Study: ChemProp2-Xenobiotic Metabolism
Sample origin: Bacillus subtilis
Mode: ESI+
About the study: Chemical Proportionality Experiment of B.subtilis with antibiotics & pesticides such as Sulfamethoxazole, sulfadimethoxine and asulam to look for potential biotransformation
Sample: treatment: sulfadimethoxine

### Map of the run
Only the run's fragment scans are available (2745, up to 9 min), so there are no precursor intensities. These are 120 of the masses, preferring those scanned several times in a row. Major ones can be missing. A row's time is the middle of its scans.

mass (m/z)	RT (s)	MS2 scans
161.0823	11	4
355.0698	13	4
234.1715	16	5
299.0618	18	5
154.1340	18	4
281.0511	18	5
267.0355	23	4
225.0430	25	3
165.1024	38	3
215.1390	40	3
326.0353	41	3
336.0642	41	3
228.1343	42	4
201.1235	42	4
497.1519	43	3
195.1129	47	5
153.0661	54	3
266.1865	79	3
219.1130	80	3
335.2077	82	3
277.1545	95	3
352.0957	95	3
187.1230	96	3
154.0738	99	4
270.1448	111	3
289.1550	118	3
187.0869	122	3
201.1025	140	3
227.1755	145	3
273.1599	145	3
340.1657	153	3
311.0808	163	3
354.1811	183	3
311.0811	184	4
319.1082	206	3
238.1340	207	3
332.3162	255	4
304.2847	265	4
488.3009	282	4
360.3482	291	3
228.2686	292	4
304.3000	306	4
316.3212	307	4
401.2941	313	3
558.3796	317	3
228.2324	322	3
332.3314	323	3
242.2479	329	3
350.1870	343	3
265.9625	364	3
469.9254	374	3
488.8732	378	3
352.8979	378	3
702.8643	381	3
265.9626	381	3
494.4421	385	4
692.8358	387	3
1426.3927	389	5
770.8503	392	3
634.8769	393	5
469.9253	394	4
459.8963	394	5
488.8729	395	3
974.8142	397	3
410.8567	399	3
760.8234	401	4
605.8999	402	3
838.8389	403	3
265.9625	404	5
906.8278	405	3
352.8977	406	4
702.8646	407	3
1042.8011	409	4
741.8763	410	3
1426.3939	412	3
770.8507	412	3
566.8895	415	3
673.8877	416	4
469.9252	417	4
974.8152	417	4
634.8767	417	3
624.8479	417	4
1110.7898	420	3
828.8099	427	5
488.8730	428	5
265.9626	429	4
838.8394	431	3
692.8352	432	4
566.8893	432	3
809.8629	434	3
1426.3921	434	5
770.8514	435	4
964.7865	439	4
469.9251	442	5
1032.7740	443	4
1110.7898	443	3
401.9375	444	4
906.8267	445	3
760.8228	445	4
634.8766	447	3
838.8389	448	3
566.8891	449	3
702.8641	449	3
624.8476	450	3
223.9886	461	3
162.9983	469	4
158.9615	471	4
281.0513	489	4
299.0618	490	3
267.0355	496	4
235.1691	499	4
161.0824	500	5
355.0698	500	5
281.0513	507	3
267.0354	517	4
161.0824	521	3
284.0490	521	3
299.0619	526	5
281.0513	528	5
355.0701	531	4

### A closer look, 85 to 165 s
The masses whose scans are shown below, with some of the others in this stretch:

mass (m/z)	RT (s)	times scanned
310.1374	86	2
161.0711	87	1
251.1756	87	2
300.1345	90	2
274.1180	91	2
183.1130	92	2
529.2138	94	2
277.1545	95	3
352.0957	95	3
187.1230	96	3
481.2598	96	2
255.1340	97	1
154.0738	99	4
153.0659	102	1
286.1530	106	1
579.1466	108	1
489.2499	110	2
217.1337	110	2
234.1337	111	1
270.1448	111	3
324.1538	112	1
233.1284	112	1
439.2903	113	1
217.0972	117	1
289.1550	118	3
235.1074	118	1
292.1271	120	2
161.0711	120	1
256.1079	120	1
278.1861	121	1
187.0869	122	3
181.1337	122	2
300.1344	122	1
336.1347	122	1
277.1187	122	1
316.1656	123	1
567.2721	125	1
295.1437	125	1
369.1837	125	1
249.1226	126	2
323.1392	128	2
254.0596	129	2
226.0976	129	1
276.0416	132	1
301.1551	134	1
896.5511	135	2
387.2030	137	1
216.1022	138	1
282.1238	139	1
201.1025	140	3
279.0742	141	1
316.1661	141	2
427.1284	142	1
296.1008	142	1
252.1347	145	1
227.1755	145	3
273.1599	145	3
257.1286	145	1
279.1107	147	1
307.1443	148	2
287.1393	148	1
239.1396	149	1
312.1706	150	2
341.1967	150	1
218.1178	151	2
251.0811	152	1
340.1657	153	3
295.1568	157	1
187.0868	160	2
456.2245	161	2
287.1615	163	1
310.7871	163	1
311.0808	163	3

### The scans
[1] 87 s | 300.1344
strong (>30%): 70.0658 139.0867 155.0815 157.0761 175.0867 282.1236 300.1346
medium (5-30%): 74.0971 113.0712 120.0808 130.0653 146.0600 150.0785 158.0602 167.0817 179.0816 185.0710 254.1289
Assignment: [M+H]+ of C16H17N3O3; a weak lead is O=C1C2CC3(O)c4ccccc4NC3N2C(=O)C2CCCN12 or something close to it. Class: Indoles and derivatives.
Peaks:
  m/z 70.0658 C4H8N+
  m/z 74.0971 C4H12N+
  m/z 113.0712 C5H9N2O+
  m/z 120.0808 C8H10N+
  m/z 130.0653 C9H8N+
  m/z 139.0867 C7H11N2O+
  m/z 146.0600 C9H8NO+
  m/z 155.0815 C7H11N2O2+
  m/z 157.0761 C10H9N2+
  m/z 158.0602 C10H8NO+
  m/z 167.0817 C8H11N2O2+
  m/z 175.0867 C10H11N2O+
  m/z 179.0816 C9H11N2O2+
  m/z 185.0710 C11H9N2O+
  m/z 254.1289 C15H16N3O+ (CH2O2 lost)
  m/z 282.1236 C16H16N3O2+ (H2O lost)
  m/z 300.1346 precursor

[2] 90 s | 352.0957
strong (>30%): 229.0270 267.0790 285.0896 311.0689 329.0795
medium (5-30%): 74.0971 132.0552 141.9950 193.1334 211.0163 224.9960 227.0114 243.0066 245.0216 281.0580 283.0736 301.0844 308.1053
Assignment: Likely iron adduct ion: FeC14H22N3O4+. This scan alone may not settle the call.

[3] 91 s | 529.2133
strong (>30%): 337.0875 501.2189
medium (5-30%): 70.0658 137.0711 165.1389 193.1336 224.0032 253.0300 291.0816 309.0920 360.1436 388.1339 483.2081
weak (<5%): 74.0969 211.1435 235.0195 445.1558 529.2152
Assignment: Precursor loses CO to 501.2189. By mass alone: 165.1389 C10H17N2+, 137.0711 C7H9N2O+.

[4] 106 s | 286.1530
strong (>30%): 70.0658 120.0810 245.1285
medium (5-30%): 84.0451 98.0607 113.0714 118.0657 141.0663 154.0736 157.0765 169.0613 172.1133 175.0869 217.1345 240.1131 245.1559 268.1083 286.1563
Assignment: By mass alone: 169.0613 C7H9N2O3+, 141.0663 C6H9N2O2+, 120.0810 C8H10N+, 118.0657 C8H8N+, 113.0714 C5H9N2O+.

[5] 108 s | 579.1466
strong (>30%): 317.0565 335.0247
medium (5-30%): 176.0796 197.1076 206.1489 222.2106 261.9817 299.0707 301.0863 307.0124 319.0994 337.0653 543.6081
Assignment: Candidate ion formulas, none certain: C25H27N2O14+ 0.23.

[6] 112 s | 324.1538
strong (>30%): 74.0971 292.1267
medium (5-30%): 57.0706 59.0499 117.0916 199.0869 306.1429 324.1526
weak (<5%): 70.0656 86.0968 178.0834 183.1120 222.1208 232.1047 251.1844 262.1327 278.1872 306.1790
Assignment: Precursor loses H2O to 306.1429. By mass alone: 117.0916 C6H13O2+.

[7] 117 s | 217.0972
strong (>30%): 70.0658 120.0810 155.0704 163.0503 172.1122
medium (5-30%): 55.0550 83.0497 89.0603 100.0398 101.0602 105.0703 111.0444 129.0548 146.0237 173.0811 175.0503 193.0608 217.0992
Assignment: Composition C12H13N2O2+; not identified further. Another ion of the same compound would help confirm this.
Peaks:
  m/z 55.0550 C4H7+
  m/z 70.0658 C4H8N+
  m/z 83.0497 C5H7O+
  m/z 100.0398 C4H6NO2+
  m/z 101.0602 C5H9O2+
  m/z 105.0703 C8H9+
  m/z 111.0444 C6H7O2+
  m/z 120.0810 C8H10N+ (C4H3NO2 lost)
  m/z 163.0503 C8H7N2O2+ (C4H6 lost)
  m/z 175.0503 C9H7N2O2+ (C3H6 lost)
  m/z 217.0992 precursor

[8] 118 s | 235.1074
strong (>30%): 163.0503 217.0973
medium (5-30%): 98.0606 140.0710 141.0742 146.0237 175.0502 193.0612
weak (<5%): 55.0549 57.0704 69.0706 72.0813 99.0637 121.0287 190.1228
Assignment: Likely formula C12H14N2O3 ([M+H]+, ion C12H15N2O3+). Class: Diazanaphthalenes.
Peaks:
  m/z 98.0606 C5H8NO+
  m/z 140.0710 C7H10NO2+ (C5H5NO lost)
  m/z 163.0503 C8H7N2O2+ (C4H8O lost)
  m/z 175.0502 C9H7N2O2+ (C3H8O lost)
  m/z 193.0612 C9H9N2O3+ (C3H6 lost)
  m/z 217.0973 C12H13N2O2+ (H2O lost)
Ranked candidates for C12H14N2O3 [M+H]+:
  3-(3-hydroxy-2-methylpropyl)-1H-quinazoline-2,4-dione, CC(CO)Cn1c(=O)[nH]c2ccccc2c1=O: 0.13
  none of these: 0.87

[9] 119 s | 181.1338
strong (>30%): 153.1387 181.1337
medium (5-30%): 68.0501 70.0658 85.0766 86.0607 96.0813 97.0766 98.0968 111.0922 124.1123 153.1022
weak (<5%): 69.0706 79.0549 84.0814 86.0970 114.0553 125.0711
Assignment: Composition C10H17N2O+; not identified further. Class: Carboxylic acids and derivatives.
Peaks:
  m/z 68.0501 C4H6N+
  m/z 70.0658 C4H8N+
  m/z 85.0766 C4H9N2+ (C6H8O lost)
  m/z 86.0607 C4H8NO+ (C6H9N lost)
  m/z 96.0813 C6H10N+ (C4H7NO lost)
  m/z 97.0766 C5H9N2+ (C5H8O lost)
  m/z 98.0968 C6H12N+ (C4H5NO lost)
  m/z 111.0922 C6H11N2+ (C4H6O lost)
  m/z 124.1123 C8H14N+ (C2H3NO lost)
  m/z 125.0711 C6H9N2O+ (C4H8 lost)
  m/z 153.1022 C8H13N2O+ (C2H4 lost)
  m/z 153.1387 C9H17N2+ (CO lost)
  m/z 181.1337 precursor

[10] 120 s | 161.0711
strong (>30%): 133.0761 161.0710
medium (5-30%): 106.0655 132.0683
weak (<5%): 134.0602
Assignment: Likely formula C9H8N2O ([M+H]+, ion C9H9N2O+).
Peaks:
  m/z 106.0655 C7H8N+ (C2HNO lost)
  m/z 132.0683 C8H8N2+•
  m/z 133.0761 C8H9N2+ (CO lost)
  m/z 134.0602 C8H8NO+ (HCN lost)
  m/z 161.0710 precursor
Ranked candidates for C9H8N2O [M+H]+:
  N-(1H-indol-3-yl)formamide, O=CNc1c[nH]c2ccccc12: 0.20
  4-(1,3-oxazol-5-yl)aniline, Nc1ccc(-c2cnco2)cc1: 0.04
  none of these: 0.76

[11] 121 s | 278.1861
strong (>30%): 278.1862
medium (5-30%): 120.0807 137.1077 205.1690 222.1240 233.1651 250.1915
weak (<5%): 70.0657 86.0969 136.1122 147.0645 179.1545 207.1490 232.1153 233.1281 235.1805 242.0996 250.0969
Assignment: Tentative composition C15H24N3O2+.
Peaks:
  m/z 70.0657 C4H8N+
  m/z 86.0969 C5H12N+
  m/z 120.0807 C8H10N+
  m/z 136.1122 C9H14N+
  m/z 137.1077 C8H13N2+
  m/z 179.1545 C11H19N2+ (C4H5NO2 lost)
  m/z 207.1490 C12H19N2O+ (C3H5NO lost)
  m/z 222.1240 C11H16N3O2+ (C4H8 lost)
  m/z 233.1281 C13H17N2O2+ (C2H7N lost)
  m/z 233.1651 C14H21N2O+ (CH3NO lost)
  m/z 235.1805 C14H23N2O+ (HNCO lost)
  m/z 250.1915 C14H24N3O+ (CO lost)
  m/z 278.1862 precursor

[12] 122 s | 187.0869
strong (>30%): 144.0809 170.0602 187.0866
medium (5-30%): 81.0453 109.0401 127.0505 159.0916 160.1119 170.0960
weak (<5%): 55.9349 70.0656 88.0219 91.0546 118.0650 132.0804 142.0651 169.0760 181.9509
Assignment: Likely formula C11H10N2O ([M+H]+, ion C11H11N2O+).
Peaks:
  m/z 81.0453 C4H5N2+
  m/z 91.0546 C7H7+ (C4H4N2O lost)
  m/z 109.0401 C5H5N2O+ (C6H6 lost)
  m/z 118.0650 C8H8N+ (C3H3NO lost)
  m/z 132.0804 C9H10N+ (C2HNO lost)
  m/z 142.0651 C10H8N+ (CH3NO lost)
  m/z 144.0809 C10H10N+ (HNCO lost)
  m/z 159.0916 C10H11N2+ (CO lost)
  m/z 169.0760 C11H9N2+ (H2O lost)
  m/z 170.0602 C11H8NO+ (NH3 lost)
  m/z 187.0866 precursor

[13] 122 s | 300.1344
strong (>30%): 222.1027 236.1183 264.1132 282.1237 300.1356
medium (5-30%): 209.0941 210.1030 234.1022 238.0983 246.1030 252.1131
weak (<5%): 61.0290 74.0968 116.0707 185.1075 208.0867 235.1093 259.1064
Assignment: Likely formula C16H17N3O3 ([M+H]+, ion C16H18N3O3+).
Peaks:
  m/z 61.0290 C2H5O2+
  m/z 74.0968 C4H12N+
  m/z 116.0707 C5H10NO2+
  m/z 185.1075 C12H13N2+
  m/z 208.0867 C13H10N3+ (C3H8O3 lost)
  m/z 210.1030 C13H12N3+ (C3H6O3 lost)
  m/z 222.1027 C14H12N3+ (C2H6O3 lost)
  m/z 234.1022 C15H12N3+
  m/z 236.1183 C15H14N3+ (CH2O2 + H2O lost)
  m/z 238.0983 C14H12N3O+ (C2H6O2 lost)
  m/z 246.1030 C16H12N3+ (3 H2O lost)
  m/z 252.1131 C15H14N3O+ (CH4O2 lost)
  m/z 264.1132 C16H14N3O+ (2 H2O lost)
  m/z 282.1237 C16H16N3O2+ (H2O lost)
  m/z 300.1356 precursor

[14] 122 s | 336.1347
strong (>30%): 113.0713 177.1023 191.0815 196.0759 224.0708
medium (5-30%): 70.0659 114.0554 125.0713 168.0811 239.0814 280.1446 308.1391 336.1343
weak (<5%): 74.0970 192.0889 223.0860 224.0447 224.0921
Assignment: Composition C19H18N3O3+; not identified further.
Peaks:
  m/z 70.0659 C4H8N+
  m/z 113.0713 C5H9N2O+
  m/z 114.0554 C5H8NO2+
  m/z 125.0713 C6H9N2O+
  m/z 168.0811 C12H10N+
  m/z 177.1023 C10H13N2O+
  m/z 191.0815 C10H11N2O2+
  m/z 196.0759 C13H10NO+
  m/z 224.0708 C14H10NO2+
  m/z 239.0814 C14H11N2O2+ (C5H7NO lost)
  m/z 280.1446 C17H18N3O+ (C2O2 lost)
  m/z 308.1391 C18H18N3O2+ (CO lost)
  m/z 336.1343 precursor

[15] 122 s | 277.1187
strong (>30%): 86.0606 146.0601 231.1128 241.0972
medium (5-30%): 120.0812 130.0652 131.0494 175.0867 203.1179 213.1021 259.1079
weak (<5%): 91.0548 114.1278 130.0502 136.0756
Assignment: Likely formula C14H16N2O4 ([M+H]+, ion C14H17N2O4+).
Peaks:
  m/z 86.0606 C4H8NO+
  m/z 120.0812 C8H10N+
  m/z 130.0652 C9H8N+
  m/z 131.0494 C9H7O+
  m/z 146.0601 C9H8NO+
  m/z 175.0867 C10H11N2O+
  m/z 203.1179 C12H15N2O+ (C2H2O3 lost)
  m/z 213.1021 C13H13N2O+ (CH2O2 + H2O lost)
  m/z 231.1128 C13H15N2O2+ (CH2O2 lost)
  m/z 241.0972 C14H13N2O2+ (2 H2O lost)
  m/z 259.1079 C14H15N2O3+ (H2O lost)
Ranked candidates for C14H16N2O4 [M+H]+:
  O=C(O)CCCN1C(=O)NC(Cc2ccccc2)C1=O (in silico): 0.12
  none of these: 0.88

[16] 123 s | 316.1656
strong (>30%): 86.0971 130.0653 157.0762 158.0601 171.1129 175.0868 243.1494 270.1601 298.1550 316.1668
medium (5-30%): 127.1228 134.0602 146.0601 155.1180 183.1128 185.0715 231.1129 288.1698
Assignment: Level 2: C17H21N3O3 | [M+H]+ | CC(C)CC1NC(=O)C2CC3(O)c4ccccc4NC3N2C1=O A positional isomer or stereoisomer could give the same spectrum. Class: Indoles and derivatives.
Peaks:
  m/z 86.0971 C5H12N+
  m/z 127.1228 C7H15N2+
  m/z 130.0653 C9H8N+
  m/z 134.0602 C8H8NO+
  m/z 146.0601 C9H8NO+
  m/z 155.1180 C8H15N2O+
  m/z 157.0762 C10H9N2+
  m/z 158.0601 C10H8NO+
  m/z 171.1129 C8H15N2O2+
  m/z 175.0868 C10H11N2O+
  m/z 183.1128 C9H15N2O2+
  m/z 185.0715 C11H9N2O+
  m/z 243.1494 C15H19N2O+ (C2H3NO2 lost)
  m/z 270.1601 C16H20N3O+ (CH2O2 lost)
  m/z 298.1550 C17H20N3O2+ (H2O lost)
  m/z 316.1668 precursor

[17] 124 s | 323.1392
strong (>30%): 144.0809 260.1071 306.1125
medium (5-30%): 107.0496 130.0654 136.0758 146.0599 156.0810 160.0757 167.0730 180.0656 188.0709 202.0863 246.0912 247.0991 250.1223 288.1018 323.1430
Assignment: Likely formula C19H18N2O3 ([M+H]+, ion C19H19N2O3+).
Peaks:
  m/z 107.0496 C7H7O+
  m/z 130.0654 C9H8N+
  m/z 136.0758 C8H10NO+
  m/z 144.0809 C10H10N+
  m/z 146.0599 C9H8NO+
  m/z 156.0810 C11H10N+
  m/z 160.0757 C10H10NO+
  m/z 167.0730 C12H9N+•
  m/z 180.0656 C9H10NO3+
  m/z 188.0709 C11H10NO2+
  m/z 202.0863 C12H12NO2+
  m/z 246.0912 C17H12NO+ (C2H7NO2 lost)
  m/z 250.1223 C17H16NO+ (C2H3NO2 lost)
  m/z 260.1071 C18H14NO+ (CH5NO2 lost)
  m/z 288.1018 C19H14NO2+ (H2O + NH3 lost)
  m/z 306.1125 C19H16NO3+ (NH3 lost)
  m/z 323.1430 precursor

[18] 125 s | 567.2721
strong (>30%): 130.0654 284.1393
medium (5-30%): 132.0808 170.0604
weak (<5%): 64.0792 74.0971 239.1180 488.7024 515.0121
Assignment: Composition C32H35N6O4+; not identified further. Class: Carboxylic acids and derivatives.
Peaks:
  m/z 74.0971 C4H12N+
  m/z 130.0654 C9H8N+
  m/z 132.0808 C9H10N+
  m/z 170.0604 C11H8NO+
  m/z 284.1393 C16H18N3O2+

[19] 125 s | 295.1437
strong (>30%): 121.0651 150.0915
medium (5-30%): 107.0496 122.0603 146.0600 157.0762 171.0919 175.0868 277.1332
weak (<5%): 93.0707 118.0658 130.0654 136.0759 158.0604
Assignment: Likely formula C18H18N2O2 ([M+H]+, ion C18H19N2O2+).
Peaks:
  m/z 107.0496 C7H7O+
  m/z 121.0651 C8H9O+
  m/z 122.0603 C7H8NO+
  m/z 146.0600 C9H8NO+
  m/z 150.0915 C9H12NO+
  m/z 157.0762 C10H9N2+
  m/z 171.0919 C11H11N2+
  m/z 175.0868 C10H11N2O+
  m/z 277.1332 C18H17N2O+ (H2O lost)
Ranked candidates for C18H18N2O2 [M+H]+:
  O=C(CNCCc1ccc(O)cc1)c1c[nH]c2ccccc12 (in silico): 0.22
  none of these: 0.78

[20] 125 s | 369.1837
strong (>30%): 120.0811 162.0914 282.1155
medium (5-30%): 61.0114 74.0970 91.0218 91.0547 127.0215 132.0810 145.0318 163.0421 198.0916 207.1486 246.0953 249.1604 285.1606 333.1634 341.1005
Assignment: Likely formula C18H28N2O4S ([M+H]+, ion C18H29N2O4S+). Class: Carboxylic acids and derivatives.
Peaks:
  m/z 61.0114 C2H5S+
  m/z 74.0970 C4H12N+
  m/z 91.0218 C3H7OS+
  m/z 91.0547 C7H7+
  m/z 120.0811 C8H10N+
  m/z 127.0215 C6H7OS+
  m/z 132.0810 C9H10N+
  m/z 145.0318 C6H9O2S+
  m/z 162.0914 C10H12NO+
  m/z 163.0421 C6H11O3S+
  m/z 198.0916 C13H12NO+
  m/z 249.1604 C14H21N2O2+
  m/z 282.1155 C14H20NO3S+ (C4H9NO lost)
  m/z 285.1606 C17H21N2O2+
  m/z 333.1634 C18H25N2O2S+ (2 H2O lost)

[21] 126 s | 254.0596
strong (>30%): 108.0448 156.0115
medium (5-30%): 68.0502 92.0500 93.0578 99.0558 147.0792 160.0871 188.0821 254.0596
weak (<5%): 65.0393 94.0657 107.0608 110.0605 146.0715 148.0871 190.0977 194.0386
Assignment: Likely formula C10H11N3O3S ([M+H]+, ion C10H12N3O3S+). Class: Benzene and substituted derivatives.
Peaks:
  m/z 68.0502 C4H6N+
  m/z 92.0500 C6H6N+
  m/z 93.0578 C6H7N+•
  m/z 99.0558 C4H7N2O+
  m/z 108.0448 C6H6NO+
  m/z 147.0792 C8H9N3+•
  m/z 156.0115 C6H6NO2S+ (C4H6N2O lost)
  m/z 160.0871 C9H10N3+ (CH2O3S lost)
  m/z 188.0821 C10H10N3O+ (H2O2S lost)
  m/z 254.0596 precursor

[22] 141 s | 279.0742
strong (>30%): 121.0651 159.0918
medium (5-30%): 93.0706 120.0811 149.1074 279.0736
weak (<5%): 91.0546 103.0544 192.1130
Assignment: Composition C14H12N2NaO3+; not identified further. Another ion of the same compound would help confirm this.
Peaks:
  m/z 93.0706 C7H9+
  m/z 120.0811 C8H10N+
  m/z 121.0651 C8H9O+
  m/z 159.0918 C10H11N2+
  m/z 279.0736 precursor

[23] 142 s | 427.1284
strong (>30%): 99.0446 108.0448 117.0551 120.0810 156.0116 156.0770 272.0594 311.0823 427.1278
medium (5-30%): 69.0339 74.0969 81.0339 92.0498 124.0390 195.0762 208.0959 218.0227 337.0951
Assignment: Likely formula C17H22N4O7S ([M+H]+, ion C17H23N4O7S+). Class: Benzene and substituted derivatives.
Peaks:
  m/z 69.0339 C4H5O+
  m/z 74.0969 C4H12N+
  m/z 81.0339 C5H5O+
  m/z 92.0498 C6H6N+
  m/z 99.0446 C5H7O2+
  m/z 108.0448 C6H6NO+
  m/z 117.0551 C5H9O3+
  m/z 120.0810 C8H10N+
  m/z 124.0390 C6H6NO2+
  m/z 156.0116 C6H6NO2S+
  m/z 156.0770 C6H10N3O2+
  m/z 195.0762 C9H11N2O3+
  m/z 208.0959 C9H12N4O2+•
  m/z 272.0594 C11H14NO5S+
  m/z 311.0823 C12H15N4O4S+
  m/z 337.0951 C11H19N3O7S+•
  m/z 427.1278 precursor
Ranked candidates for C17H22N4O7S [M+H]+:
  COc1cc(NS(=O)(=O)c2ccc(NC3CC(O)C(CO)O3)cc2)nc(OC)n1 (in silico): 0.12
  none of these: 0.88

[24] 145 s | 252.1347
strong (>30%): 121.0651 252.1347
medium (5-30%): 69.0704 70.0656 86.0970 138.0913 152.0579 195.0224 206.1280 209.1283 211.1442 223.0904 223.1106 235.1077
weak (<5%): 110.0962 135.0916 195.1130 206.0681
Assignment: Likely formula C12H17N3O3 ([M+H]+, ion C12H18N3O3+).
Peaks:
  m/z 69.0704 C5H9+
  m/z 70.0656 C4H8N+
  m/z 86.0970 C5H12N+
  m/z 110.0962 C7H12N+
  m/z 121.0651 C8H9O+
  m/z 135.0916 C8H11N2+
  m/z 138.0913 C8H12NO+
  m/z 195.1130 C10H15N2O2+ (C2H3NO lost)
  m/z 209.1283 C11H17N2O2+ (HNCO lost)
  m/z 235.1077 C12H15N2O3+ (NH3 lost)
  m/z 252.1347 precursor

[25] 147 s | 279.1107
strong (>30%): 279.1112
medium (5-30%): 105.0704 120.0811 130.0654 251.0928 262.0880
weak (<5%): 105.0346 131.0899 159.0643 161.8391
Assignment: Composition C15H16N2NaO2+; not identified further. Another ion of the same compound would help confirm this.
Peaks:
  m/z 105.0346 C7H5O+
  m/z 105.0704 C8H9+
  m/z 120.0811 C8H10N+
  m/z 130.0654 C9H8N+
  m/z 251.0928 C14H14NNaO2+•
  m/z 279.1112 precursor

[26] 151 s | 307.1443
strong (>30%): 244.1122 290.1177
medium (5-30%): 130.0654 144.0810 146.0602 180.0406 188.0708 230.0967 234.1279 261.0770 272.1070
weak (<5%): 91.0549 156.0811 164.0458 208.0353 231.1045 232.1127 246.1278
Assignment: Composition C19H19N2O2+; not identified further.
Peaks:
  m/z 130.0654 C9H8N+
  m/z 144.0810 C10H10N+
  m/z 146.0602 C9H8NO+
  m/z 188.0708 C11H10NO2+
  m/z 230.0967 C17H12N+ (C2H7NO2 lost)
  m/z 234.1279 C17H16N+ (C2H3NO2 lost)
  m/z 244.1122 C18H14N+ (CH5NO2 lost)
  m/z 272.1070 C19H14NO+ (H2O + NH3 lost)
  m/z 290.1177 C19H16NO2+ (NH3 lost)

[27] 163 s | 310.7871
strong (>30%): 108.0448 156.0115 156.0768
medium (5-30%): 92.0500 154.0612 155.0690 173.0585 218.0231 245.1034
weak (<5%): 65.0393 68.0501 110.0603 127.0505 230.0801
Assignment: By mass alone: 108.0448 C6H6NO+, 92.0500 C6H6N+.

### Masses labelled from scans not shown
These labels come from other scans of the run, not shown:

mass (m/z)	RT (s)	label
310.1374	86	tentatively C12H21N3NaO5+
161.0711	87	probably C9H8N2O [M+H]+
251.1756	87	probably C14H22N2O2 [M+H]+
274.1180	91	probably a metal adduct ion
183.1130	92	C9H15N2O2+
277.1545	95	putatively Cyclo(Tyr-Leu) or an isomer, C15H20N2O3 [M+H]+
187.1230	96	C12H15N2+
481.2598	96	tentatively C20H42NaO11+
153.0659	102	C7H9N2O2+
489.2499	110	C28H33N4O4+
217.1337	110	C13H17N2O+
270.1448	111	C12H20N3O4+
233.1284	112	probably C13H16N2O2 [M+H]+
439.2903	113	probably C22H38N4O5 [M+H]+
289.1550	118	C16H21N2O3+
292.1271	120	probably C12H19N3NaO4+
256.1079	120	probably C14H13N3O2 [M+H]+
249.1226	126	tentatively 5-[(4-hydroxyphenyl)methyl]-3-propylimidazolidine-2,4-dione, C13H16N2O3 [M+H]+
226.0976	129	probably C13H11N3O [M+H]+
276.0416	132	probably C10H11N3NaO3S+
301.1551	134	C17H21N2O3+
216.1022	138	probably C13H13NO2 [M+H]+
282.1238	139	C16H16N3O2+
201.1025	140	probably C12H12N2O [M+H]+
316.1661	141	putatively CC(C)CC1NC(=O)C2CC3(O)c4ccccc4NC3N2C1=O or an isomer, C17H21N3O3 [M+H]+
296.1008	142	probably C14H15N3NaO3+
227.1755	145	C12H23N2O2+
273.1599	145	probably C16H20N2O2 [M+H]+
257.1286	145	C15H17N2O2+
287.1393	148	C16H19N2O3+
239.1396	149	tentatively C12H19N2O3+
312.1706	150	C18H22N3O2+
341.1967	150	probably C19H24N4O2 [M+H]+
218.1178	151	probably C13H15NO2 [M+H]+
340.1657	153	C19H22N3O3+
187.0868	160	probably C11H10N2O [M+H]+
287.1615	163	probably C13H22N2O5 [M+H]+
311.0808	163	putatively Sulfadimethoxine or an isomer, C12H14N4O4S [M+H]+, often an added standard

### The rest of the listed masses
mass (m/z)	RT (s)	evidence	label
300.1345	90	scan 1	tentatively O=C1C2CC3(O)c4ccccc4NC3N2C(=O)C2CCCN12 or an isomer, C16H17N3O3 [M+H]+
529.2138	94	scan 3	unlabelled
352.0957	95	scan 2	probably an iron adduct ion
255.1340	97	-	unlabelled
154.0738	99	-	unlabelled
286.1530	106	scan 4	unlabelled
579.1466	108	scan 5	unlabelled
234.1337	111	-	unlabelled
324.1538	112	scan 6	unlabelled
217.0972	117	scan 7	probably C12H13N2O2+
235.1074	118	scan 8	probably C12H14N2O3 [M+H]+
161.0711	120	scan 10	probably C9H8N2O [M+H]+
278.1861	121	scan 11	tentatively C15H24N3O2+
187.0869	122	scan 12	probably C11H10N2O [M+H]+
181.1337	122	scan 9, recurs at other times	C10H17N2O+ (perhaps background, or a peak's tail)
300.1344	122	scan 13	probably C16H17N3O3 [M+H]+
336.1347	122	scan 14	C19H18N3O3+
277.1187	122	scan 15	probably C14H16N2O4 [M+H]+
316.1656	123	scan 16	putatively CC(C)CC1NC(=O)C2CC3(O)c4ccccc4NC3N2C1=O or an isomer, C17H21N3O3 [M+H]+
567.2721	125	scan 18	C32H35N6O4+
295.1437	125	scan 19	probably C18H18N2O2 [M+H]+
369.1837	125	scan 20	probably C18H28N2O4S [M+H]+
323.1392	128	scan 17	probably C19H18N2O3 [M+H]+
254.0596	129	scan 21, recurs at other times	probably C10H11N3O3S [M+H]+ (perhaps background, or a peak's tail)
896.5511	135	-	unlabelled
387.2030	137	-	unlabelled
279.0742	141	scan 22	probably C14H12N2NaO3+
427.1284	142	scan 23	probably C17H22N4O7S [M+H]+
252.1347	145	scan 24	probably C12H17N3O3 [M+H]+
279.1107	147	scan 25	probably C15H16N2NaO2+
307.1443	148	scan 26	C19H19N2O2+
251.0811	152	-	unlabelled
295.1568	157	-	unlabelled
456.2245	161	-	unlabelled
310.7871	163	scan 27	unlabelled